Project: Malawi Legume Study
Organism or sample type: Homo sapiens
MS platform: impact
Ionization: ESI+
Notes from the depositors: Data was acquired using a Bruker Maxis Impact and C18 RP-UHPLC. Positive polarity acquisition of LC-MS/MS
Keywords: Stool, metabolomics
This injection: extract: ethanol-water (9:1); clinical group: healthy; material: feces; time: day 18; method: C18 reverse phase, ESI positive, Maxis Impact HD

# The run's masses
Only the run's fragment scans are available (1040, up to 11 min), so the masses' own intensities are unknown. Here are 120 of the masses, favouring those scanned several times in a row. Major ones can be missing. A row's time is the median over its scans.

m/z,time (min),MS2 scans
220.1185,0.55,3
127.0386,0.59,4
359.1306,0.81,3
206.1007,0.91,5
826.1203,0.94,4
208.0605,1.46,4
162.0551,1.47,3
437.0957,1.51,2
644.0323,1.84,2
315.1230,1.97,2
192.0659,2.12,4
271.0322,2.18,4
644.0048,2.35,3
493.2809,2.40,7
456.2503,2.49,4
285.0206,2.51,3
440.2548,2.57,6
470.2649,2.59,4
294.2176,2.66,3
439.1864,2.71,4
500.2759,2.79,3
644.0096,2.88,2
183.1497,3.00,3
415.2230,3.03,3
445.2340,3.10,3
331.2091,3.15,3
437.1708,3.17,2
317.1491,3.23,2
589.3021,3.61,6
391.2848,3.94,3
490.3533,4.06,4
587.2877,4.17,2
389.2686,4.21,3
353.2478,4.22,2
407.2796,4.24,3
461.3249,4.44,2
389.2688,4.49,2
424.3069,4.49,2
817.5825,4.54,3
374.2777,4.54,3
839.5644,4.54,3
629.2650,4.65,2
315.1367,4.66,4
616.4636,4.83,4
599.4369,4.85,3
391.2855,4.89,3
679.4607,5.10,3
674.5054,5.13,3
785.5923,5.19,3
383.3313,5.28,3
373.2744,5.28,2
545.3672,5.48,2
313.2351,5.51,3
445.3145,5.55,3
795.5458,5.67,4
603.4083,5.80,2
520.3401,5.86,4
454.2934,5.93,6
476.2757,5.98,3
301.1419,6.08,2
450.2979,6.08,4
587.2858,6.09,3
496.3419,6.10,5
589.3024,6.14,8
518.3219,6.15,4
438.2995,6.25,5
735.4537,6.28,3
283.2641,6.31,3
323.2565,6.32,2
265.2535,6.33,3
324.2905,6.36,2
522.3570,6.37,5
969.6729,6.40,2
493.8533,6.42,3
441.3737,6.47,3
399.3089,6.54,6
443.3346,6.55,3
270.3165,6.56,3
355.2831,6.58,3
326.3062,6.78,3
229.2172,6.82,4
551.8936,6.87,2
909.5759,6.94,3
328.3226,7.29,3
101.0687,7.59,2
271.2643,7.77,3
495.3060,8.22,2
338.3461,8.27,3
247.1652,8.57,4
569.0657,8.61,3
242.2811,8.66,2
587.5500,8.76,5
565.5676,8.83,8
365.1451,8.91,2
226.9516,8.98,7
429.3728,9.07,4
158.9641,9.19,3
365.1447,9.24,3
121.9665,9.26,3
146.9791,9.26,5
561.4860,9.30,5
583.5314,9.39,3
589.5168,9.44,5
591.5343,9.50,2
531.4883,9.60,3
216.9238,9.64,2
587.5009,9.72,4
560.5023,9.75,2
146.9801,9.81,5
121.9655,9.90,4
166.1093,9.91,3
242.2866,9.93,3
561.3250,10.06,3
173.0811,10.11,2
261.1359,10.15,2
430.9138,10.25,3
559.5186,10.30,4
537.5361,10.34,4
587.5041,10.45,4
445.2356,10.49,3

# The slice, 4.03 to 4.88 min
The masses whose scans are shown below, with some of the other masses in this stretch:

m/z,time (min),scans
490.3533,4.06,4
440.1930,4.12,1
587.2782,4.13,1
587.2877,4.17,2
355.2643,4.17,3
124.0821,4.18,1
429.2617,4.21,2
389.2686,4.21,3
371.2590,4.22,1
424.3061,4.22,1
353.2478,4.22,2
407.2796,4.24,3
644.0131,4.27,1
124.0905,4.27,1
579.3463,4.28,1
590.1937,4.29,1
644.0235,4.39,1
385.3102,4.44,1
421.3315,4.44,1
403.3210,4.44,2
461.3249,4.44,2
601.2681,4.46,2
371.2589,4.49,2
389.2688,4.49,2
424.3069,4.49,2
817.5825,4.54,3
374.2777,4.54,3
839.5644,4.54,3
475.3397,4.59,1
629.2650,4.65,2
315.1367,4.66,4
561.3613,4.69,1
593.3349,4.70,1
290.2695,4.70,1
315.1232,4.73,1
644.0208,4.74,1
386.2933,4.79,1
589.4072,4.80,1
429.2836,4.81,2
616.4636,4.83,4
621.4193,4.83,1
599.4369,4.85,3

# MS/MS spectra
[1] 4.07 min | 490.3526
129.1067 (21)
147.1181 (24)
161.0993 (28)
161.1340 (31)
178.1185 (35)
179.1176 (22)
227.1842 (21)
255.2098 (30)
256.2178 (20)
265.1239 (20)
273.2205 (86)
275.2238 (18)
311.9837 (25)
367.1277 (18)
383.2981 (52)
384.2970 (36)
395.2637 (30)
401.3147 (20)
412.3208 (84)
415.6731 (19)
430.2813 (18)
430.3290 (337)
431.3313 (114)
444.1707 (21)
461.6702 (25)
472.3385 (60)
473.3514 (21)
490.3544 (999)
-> Ion formula C29H48NO5+; adduct and structure open. A better scan would help confirm this. Confidence 0.93.
Assigned peaks: m/z 490.3544 C29H48NO5+ precursor; m/z 430.3290 C27H44NO3+ loss of C2H4O2; m/z 412.3208 C27H42NO2+ loss of C2H6O3; m/z 273.2205 C19H29O+; m/z 265.1239 C18H17O2+; m/z 255.2098 C19H27+; m/z 147.1181 C11H15+

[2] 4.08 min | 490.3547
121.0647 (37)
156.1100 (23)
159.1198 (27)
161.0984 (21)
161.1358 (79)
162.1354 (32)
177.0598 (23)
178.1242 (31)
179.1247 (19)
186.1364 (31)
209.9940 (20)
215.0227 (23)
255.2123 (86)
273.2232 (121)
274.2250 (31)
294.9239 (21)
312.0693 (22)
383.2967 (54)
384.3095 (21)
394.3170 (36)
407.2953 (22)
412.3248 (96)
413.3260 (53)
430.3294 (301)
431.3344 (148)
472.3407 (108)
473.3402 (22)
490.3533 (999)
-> Ion formula C29H48NO5+; adduct and structure open. A better scan would help confirm this. Confidence 0.93.
Assigned peaks: m/z 490.3533 C29H48NO5+ precursor; m/z 472.3407 C29H46NO4+ loss of H2O; m/z 430.3294 C27H44NO3+ loss of C2H4O2; m/z 413.3260 C24H45O5+ loss of C5H3N; m/z 407.2953 C28H39O2+; m/z 384.3095 C22H42NO4+; m/z 383.2967 C26H39O2+; m/z 273.2232 C19H29O+; m/z 255.2123 C19H27+; m/z 121.0647 C8H9O+

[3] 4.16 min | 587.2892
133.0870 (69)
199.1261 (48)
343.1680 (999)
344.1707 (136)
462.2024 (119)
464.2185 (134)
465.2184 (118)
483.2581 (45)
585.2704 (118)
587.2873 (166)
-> Tentative composition C33H39N4O6+. Confidence 0.53.
Assigned peaks: m/z 587.2873 C33H39N4O6+ precursor; m/z 483.2581 C26H35N4O5+; m/z 465.2184 C30H29N2O3+; m/z 462.2024 C26H28N3O5+

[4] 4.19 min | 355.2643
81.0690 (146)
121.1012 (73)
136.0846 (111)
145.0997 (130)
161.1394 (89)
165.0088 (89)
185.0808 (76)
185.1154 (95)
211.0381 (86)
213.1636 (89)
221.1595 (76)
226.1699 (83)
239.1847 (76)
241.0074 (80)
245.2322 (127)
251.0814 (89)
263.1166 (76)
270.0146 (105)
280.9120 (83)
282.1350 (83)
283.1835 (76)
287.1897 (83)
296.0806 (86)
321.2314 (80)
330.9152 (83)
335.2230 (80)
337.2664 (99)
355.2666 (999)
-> Tentative composition C24H35O2+.

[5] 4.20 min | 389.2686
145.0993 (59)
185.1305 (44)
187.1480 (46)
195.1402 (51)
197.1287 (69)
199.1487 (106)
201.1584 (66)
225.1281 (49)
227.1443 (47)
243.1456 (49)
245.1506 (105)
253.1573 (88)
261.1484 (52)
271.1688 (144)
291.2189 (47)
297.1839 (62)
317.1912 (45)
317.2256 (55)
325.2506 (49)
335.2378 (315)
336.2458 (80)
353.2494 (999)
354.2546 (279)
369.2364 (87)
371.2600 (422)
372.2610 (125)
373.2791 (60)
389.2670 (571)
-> [M+H-H2O]+ of C24H38O5; best candidate, uncertain: 7-Ketodeoxycholic acid, CC(CCC(=O)O)C1CCC2C3C(=O)CC4CC(O)CCC4(C)C3CC(O)C12C. Confidence 0.68. Likely class: Steroids and steroid derivatives.
Assigned peaks: m/z 389.2670 C24H37O4+ precursor; m/z 371.2600 C24H35O3+ loss of H2O; m/z 353.2494 C24H33O2+ loss of 2 H2O; m/z 335.2378 C24H31O+ loss of 3 H2O; m/z 325.2506 C23H33O+ loss of CH2O2 + H2O; m/z 317.2256 C24H29+; m/z 271.1688 C18H23O2+; m/z 261.1484 C16H21O3+; m/z 227.1443 C16H19O+; m/z 199.1487 C15H19+; m/z 187.1480 C14H19+
Candidates, with the chance of each: 7-Ketodeoxycholic acid, CC(CCC(=O)O)C1CCC2C3C(=O)CC4CC(O)CCC4(C)C3CC(O)C12C as [M+H-H2O]+ (68%); CC(CCC(=O)O)C1CCC2C3=CCC4CC(O)CCC4(C)C3=CC(O)C21C as [M+H]+ (4%); not listed (28%)

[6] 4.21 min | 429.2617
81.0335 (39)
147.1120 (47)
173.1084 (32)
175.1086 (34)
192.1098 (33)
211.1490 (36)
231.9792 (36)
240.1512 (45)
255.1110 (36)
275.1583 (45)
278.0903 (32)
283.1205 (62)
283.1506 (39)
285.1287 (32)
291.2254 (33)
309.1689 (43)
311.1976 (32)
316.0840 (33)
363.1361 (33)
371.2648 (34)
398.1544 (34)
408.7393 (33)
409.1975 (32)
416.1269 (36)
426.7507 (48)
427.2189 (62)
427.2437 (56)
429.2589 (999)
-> Tentative composition C24H38NaO5+. A better scan would help confirm this.

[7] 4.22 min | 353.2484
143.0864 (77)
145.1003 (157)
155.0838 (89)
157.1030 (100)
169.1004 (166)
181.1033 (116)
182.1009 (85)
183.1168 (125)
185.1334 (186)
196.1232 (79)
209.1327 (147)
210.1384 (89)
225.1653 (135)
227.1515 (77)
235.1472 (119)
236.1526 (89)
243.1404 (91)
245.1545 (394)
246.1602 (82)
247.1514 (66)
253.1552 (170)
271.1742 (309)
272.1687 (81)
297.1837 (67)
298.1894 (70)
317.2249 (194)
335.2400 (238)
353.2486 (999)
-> Ion formula C24H33O2+; adduct and structure open. May be an in-source fragment.

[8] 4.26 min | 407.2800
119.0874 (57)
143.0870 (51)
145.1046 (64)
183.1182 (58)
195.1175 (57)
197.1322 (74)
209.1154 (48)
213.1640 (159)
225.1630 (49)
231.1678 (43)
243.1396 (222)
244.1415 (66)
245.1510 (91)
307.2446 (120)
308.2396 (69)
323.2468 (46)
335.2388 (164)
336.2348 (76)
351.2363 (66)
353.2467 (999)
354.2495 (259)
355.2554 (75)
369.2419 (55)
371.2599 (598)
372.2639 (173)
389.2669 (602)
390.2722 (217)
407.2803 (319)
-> Appears at about the same time as scan 5, and together they fit one molecule, C24H38O5, as [M+H-H2O]+ there and [M+H]+ here. From this scan alone: [M+H]+ of C24H38O5; best candidate, uncertain: 3-alpha-7-beta-12-keto, CC(CCC(=O)O)C1CCC2C3C(O)CC4CC(O)CCC4(C)C3CC(=O)C12C. Confidence 0.56. Likely class: Steroids and steroid derivatives.
Assigned peaks: m/z 407.2803 C24H39O5+ precursor; m/z 389.2669 C24H37O4+ loss of H2O; m/z 371.2599 C24H35O3+ loss of 2 H2O; m/z 353.2467 C24H33O2+ loss of 3 H2O; m/z 335.2388 C24H31O+; m/z 307.2446 C23H31+; m/z 213.1640 C16H21+; m/z 197.1322 C15H17+; m/z 195.1175 C15H15+; m/z 183.1182 C14H15+
Candidates for C24H38O5 [M+H]+, with the chance of each: 3-alpha-7-beta-12-keto, CC(CCC(=O)O)C1CCC2C3C(O)CC4CC(O)CCC4(C)C3CC(=O)C12C (56%); 3alpha,12beta-Dihydroxy-11-oxo-5beta-cholan-24-oic Acid, CC(CCC(=O)O)C1CCC2C3CCC4CC(O)CCC4(C)C3C(=O)C(O)C12C (5%); CC(CCC(=O)O)C1CC(=O)C2C3CCC4CC(O)CCC4(C)C3CC(O)C12C (4%); not listed (35%)

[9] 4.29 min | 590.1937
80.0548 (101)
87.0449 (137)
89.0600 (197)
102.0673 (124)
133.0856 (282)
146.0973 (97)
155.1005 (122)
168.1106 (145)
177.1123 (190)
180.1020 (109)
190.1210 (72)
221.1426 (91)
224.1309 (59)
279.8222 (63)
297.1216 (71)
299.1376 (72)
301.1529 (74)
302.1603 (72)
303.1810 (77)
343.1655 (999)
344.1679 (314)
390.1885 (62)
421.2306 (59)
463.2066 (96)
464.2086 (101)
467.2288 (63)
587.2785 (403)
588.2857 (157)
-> By mass alone: 146.0973 C10H12N+, 89.0600 C4H9O2+, 87.0449 C4H7O2+. Commonly read as 89.0600 (polyethylene glycol unit), though other structures fit.

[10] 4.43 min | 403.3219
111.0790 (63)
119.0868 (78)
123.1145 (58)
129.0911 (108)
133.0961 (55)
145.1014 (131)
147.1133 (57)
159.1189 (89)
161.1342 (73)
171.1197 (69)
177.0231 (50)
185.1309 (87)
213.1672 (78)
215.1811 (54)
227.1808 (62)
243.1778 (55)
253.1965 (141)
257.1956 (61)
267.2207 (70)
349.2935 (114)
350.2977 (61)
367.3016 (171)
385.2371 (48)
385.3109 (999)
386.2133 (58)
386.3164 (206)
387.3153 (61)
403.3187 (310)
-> Ion formula C26H43O3+; adduct and structure open. A better scan would help confirm this. Confidence 0.96.
Assigned peaks: m/z 403.3187 C26H43O3+ precursor; m/z 385.3109 C26H41O2+ loss of H2O; m/z 367.3016 C26H39O+ loss of 2 H2O; m/z 227.1808 C17H23+; m/z 215.1811 C16H23+; m/z 145.1014 C11H13+; m/z 129.0911 C7H13O2+; m/z 119.0868 C9H11+

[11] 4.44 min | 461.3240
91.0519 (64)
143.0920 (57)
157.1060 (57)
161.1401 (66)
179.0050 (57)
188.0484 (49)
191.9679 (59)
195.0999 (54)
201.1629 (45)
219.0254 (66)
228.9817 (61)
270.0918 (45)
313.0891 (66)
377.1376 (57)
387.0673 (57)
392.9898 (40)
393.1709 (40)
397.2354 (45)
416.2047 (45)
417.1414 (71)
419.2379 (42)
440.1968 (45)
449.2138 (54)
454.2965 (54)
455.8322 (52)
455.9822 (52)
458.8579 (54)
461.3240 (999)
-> Tentative composition C28H45O5+. A better scan would help confirm this.

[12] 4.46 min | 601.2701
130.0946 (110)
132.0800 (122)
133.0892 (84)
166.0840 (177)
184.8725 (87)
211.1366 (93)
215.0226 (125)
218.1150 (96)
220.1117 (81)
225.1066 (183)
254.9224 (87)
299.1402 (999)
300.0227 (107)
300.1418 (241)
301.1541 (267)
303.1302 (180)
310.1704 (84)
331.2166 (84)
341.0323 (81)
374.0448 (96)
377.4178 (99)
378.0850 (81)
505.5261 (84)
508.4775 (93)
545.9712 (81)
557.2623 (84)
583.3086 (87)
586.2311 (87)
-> Tentative composition C33H37N4O7+. A better scan would help confirm this. Confidence 0.72.
Assigned peaks: m/z 331.2166 C23H27N2+; m/z 303.1302 C11H19N4O6+; m/z 301.1541 C17H21N2O3+; m/z 299.1402 C17H19N2O3+; m/z 225.1066 C7H17N2O6+; m/z 220.1117 C16H14N+; m/z 132.0800 C9H10N+

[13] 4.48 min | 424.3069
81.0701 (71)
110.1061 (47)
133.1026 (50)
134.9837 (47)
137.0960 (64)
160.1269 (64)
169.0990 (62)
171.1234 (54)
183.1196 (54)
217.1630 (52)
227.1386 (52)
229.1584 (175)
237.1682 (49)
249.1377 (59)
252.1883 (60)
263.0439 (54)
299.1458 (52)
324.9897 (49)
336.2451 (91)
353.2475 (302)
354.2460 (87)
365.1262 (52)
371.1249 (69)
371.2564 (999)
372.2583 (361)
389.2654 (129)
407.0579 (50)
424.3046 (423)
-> [M+NH4]+ of C24H38O5; a weak lead is 3-alpha-7-beta-12-keto, CC(CCC(=O)O)C1CCC2C3C(O)CC4CC(O)CCC4(C)C3CC(=O)C12C or something close to it. Confidence 0.56. Likely class: Steroids and steroid derivatives.
Assigned peaks: m/z 424.3046 C24H42NO5+ precursor; m/z 371.2564 C24H35O3+ loss of 2 H2O + NH3; m/z 353.2475 C24H33O2+; m/z 237.1682 C11H25O5+; m/z 229.1584 C16H21O+; m/z 137.0960 C9H13O+; m/z 81.0701 C6H9+
Candidates for C24H38O5 [M+NH4]+, with the chance of each: 3-alpha-7-beta-12-keto, CC(CCC(=O)O)C1CCC2C3C(O)CC4CC(O)CCC4(C)C3CC(=O)C12C (26%); 7-Ketodeoxycholic acid, CC(CCC(=O)O)C1CCC2C3C(=O)CC4CC(O)CCC4(C)C3CC(O)C12C (15%); 3beta,7alpha,12alpha-Trihydroxychol-5-en-24-oic Acid, CC(CCC(=O)O)C1CCC2C3C(O)C=C4CC(O)CCC4(C)C3CC(O)C12C (4%); not listed (55%)

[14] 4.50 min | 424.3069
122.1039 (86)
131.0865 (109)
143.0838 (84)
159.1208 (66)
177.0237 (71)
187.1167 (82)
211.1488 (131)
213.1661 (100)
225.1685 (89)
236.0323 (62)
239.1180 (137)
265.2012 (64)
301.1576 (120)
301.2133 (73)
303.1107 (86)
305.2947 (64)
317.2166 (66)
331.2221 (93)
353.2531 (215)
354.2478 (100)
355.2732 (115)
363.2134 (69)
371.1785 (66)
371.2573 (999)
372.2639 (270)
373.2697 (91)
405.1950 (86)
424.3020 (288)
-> C24H42NO5+; most likely C24H38O5 as [M+NH4]+. No structure assigned. Confidence 0.80. Likely class: Steroids and steroid derivatives.
Assigned peaks: m/z 424.3020 C24H42NO5+ precursor; m/z 371.2573 C24H35O3+ loss of 2 H2O + NH3; m/z 265.2012 C13H29O5+; m/z 211.1488 C16H19+; m/z 131.0865 C10H11+
Candidates for C24H38O5 [M+NH4]+, with the chance of each: 3-alpha-7-beta-12-keto, CC(CCC(=O)O)C1CCC2C3C(O)CC4CC(O)CCC4(C)C3CC(=O)C12C (26%); 7-Ketodeoxycholic acid, CC(CCC(=O)O)C1CCC2C3C(=O)CC4CC(O)CCC4(C)C3CC(O)C12C (16%); 3-Dehydrocholic acid, CC(CCC(=O)O)C1CCC2C3C(O)CC4CC(=O)CCC4(C)C3CC(O)C12C (6%); not listed (52%)

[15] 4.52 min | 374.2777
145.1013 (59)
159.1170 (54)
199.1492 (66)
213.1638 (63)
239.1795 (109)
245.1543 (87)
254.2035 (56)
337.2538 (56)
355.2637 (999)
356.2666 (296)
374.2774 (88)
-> Candidate ion formulas, none certain: C22H36N3O2+ 0.66. If right, neutral C22H35N3O2, [M+H]+. Assuming C22H36N3O2+: fragments: 245.1543 C16H21O2+, 239.1795 C18H23+, 213.1638 C16H21+, 199.1492 C15H19+, 159.1170 C12H15+, 145.1013 C11H13+.

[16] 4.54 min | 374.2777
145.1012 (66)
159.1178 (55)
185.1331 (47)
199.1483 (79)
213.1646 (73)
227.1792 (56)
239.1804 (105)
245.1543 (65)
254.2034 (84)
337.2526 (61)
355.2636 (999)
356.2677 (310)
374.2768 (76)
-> Candidate ion formulas, none certain: C22H36N3O2+ 0.68. If right, neutral C22H35N3O2, [M+H]+. Assuming C22H36N3O2+: peaks explained: 245.1543 C16H21O2+, 239.1804 C18H23+, 227.1792 C17H23+, 213.1646 C16H21+, 199.1483 C15H19+, 185.1331 C14H17+, 159.1178 C12H15+, 145.1012 C11H13+.

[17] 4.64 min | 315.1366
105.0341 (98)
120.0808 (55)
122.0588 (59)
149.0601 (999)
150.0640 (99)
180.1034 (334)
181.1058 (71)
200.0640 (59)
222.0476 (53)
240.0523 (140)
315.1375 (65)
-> Tentative composition C17H19N2O4+. A better scan would help confirm this. Confidence 0.73.
Assigned peaks: m/z 315.1375 C17H19N2O4+ precursor; m/z 180.1034 C10H14NO2+; m/z 149.0601 C9H9O2+; m/z 122.0588 C7H8NO+; m/z 120.0808 C8H10N+; m/z 105.0341 C7H5O+

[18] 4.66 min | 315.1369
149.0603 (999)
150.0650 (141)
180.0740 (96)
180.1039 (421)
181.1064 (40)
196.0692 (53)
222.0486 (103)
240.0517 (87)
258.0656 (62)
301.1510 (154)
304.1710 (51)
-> C17H19N2O4+; most likely C17H18N2O4 as [M+H]+. No structure assigned. A better scan would help confirm this. Confidence 0.72.
Assigned peaks: m/z 149.0603 C9H9O2+

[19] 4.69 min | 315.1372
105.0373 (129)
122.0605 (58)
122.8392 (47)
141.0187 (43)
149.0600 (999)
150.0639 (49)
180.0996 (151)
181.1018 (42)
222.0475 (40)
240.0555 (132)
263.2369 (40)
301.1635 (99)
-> Candidate ion formulas, none certain: C14H23N2O4S+ 0.09.

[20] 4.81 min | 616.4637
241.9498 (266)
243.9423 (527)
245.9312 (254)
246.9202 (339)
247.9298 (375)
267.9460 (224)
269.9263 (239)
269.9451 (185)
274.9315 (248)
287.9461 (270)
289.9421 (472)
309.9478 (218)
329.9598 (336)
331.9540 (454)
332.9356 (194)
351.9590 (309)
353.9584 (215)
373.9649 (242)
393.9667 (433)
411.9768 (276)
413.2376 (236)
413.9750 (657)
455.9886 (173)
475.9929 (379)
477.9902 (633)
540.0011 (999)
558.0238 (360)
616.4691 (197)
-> Tentative composition C30H66NO11+. A better scan would help confirm this. Some main peaks are unassigned, so the spectrum may be mixed.

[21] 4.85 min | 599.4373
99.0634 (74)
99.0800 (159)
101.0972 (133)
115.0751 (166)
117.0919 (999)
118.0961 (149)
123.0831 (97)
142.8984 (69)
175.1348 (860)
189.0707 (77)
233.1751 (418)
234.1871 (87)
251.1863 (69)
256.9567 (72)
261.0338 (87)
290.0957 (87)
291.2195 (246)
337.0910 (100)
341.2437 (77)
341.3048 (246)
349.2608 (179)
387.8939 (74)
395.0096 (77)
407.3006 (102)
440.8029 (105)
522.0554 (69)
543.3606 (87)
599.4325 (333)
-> [M+H]+ of C30H62O11; best candidate, uncertain: PPG (10), CC(O)COC(C)COC(C)COC(C)COC(C)COC(C)COC(C)COC(C)COC(C)COC(C)CO. Confidence 0.63. Likely class: Organooxygen compounds.
Assigned peaks: m/z 599.4325 C30H63O11+ precursor; m/z 407.3006 C21H43O7+; m/z 349.2608 C18H37O6+; m/z 251.1863 C12H27O5+; m/z 233.1751 C12H25O4+; m/z 189.0707 C15H9+; m/z 117.0919 C6H13O2+; m/z 115.0751 C6H11O2+; m/z 101.0972 C6H13O+; m/z 99.0800 C6H11O+
Candidates for C30H62O11 [M+H]+, with the chance of each: PPG (10), CC(O)COC(C)COC(C)COC(C)COC(C)COC(C)COC(C)COC(C)COC(C)COC(C)CO (63%); CC(O)COC(C)COC(C)COC(C)COC(C)COCC(C)OCC(C)OCC(C)OCC(C)OCC(C)O (17%); not listed (20%)

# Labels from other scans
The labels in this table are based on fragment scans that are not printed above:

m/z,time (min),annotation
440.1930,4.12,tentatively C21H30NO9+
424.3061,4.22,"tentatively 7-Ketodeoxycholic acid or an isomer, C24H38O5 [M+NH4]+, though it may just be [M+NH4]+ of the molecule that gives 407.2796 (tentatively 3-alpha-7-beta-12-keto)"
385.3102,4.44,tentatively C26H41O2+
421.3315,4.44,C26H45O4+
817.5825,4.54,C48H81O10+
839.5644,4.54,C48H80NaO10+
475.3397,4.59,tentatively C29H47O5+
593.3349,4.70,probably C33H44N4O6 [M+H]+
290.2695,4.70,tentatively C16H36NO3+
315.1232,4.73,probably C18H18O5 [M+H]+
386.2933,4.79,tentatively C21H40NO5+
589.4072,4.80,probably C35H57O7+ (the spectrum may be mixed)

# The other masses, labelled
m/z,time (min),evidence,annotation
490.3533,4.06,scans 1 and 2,probably C29H48NO5+
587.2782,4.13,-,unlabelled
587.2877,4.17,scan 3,tentatively C33H39N4O6+
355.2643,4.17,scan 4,tentatively C24H35O2+
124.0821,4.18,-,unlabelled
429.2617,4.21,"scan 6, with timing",probably [M+Na]+ of the molecule that gives 407.2796 (tentatively 3-alpha-7-beta-12-keto)
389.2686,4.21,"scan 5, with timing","tentatively 7-Ketodeoxycholic acid, C24H38O5 [M+H-H2O]+, though it may just be [M+H-H2O]+ of the molecule that gives 407.2796 (tentatively 3-alpha-7-beta-12-keto)"
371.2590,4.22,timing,probably [M+H-2H2O]+ of the molecule that gives 407.2796 (tentatively 3-alpha-7-beta-12-keto)
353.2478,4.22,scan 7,probably C24H33O2+
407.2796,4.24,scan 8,"tentatively 3-alpha-7-beta-12-keto, C24H38O5 [M+H]+"
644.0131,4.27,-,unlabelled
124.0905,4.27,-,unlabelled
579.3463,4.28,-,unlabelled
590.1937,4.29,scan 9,unlabelled
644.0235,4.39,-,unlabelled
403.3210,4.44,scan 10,probably C26H43O3+
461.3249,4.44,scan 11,tentatively C28H45O5+
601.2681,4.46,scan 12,tentatively C33H37N4O7+
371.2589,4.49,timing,probably [M+H-2H2O]+ of the molecule that gives 424.3069 (tentatively 3-alpha-7-beta-12-keto or an isomer)
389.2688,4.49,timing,probably [M+H-H2O]+ of the molecule that gives 424.3069 (tentatively 3-alpha-7-beta-12-keto or an isomer)
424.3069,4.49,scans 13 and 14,"tentatively 3-alpha-7-beta-12-keto or an isomer, C24H38O5 [M+NH4]+"
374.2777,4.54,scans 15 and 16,unlabelled
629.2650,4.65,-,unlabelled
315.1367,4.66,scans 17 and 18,probably C17H18N2O4 [M+H]+
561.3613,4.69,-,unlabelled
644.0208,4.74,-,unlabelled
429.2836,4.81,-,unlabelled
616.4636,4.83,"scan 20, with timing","probably [M+NH4]+ of the molecule that gives 599.4369 (tentatively PPG (10)), usually a lab contaminant"
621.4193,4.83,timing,"probably [M+Na]+ of the molecule that gives 599.4369 (tentatively PPG (10)), usually a lab contaminant"
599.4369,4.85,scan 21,"tentatively PPG (10), C30H62O11 [M+H]+, usually a lab contaminant"

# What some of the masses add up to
- At 4.24 min, 3 masses probably come from one molecule, tentatively 3-alpha-7-beta-12-keto (C24H38O5): 407.2796 [M+H]+, 429.2617 [M+Na]+ and 371.2590 [M+H-2H2O]+.
- At 4.49 min, 3 masses probably come from one molecule, tentatively 3-alpha-7-beta-12-keto or an isomer (C24H38O5): 424.3069 [M+NH4]+, 389.2688 [M+H-H2O]+ and 371.2589 [M+H-2H2O]+.
- At 4.85 min, 3 masses probably come from one molecule, tentatively PPG (10) (C30H62O11), usually a lab contaminant: 599.4369 [M+H]+, 621.4193 [M+Na]+ and 616.4636 [M+NH4]+.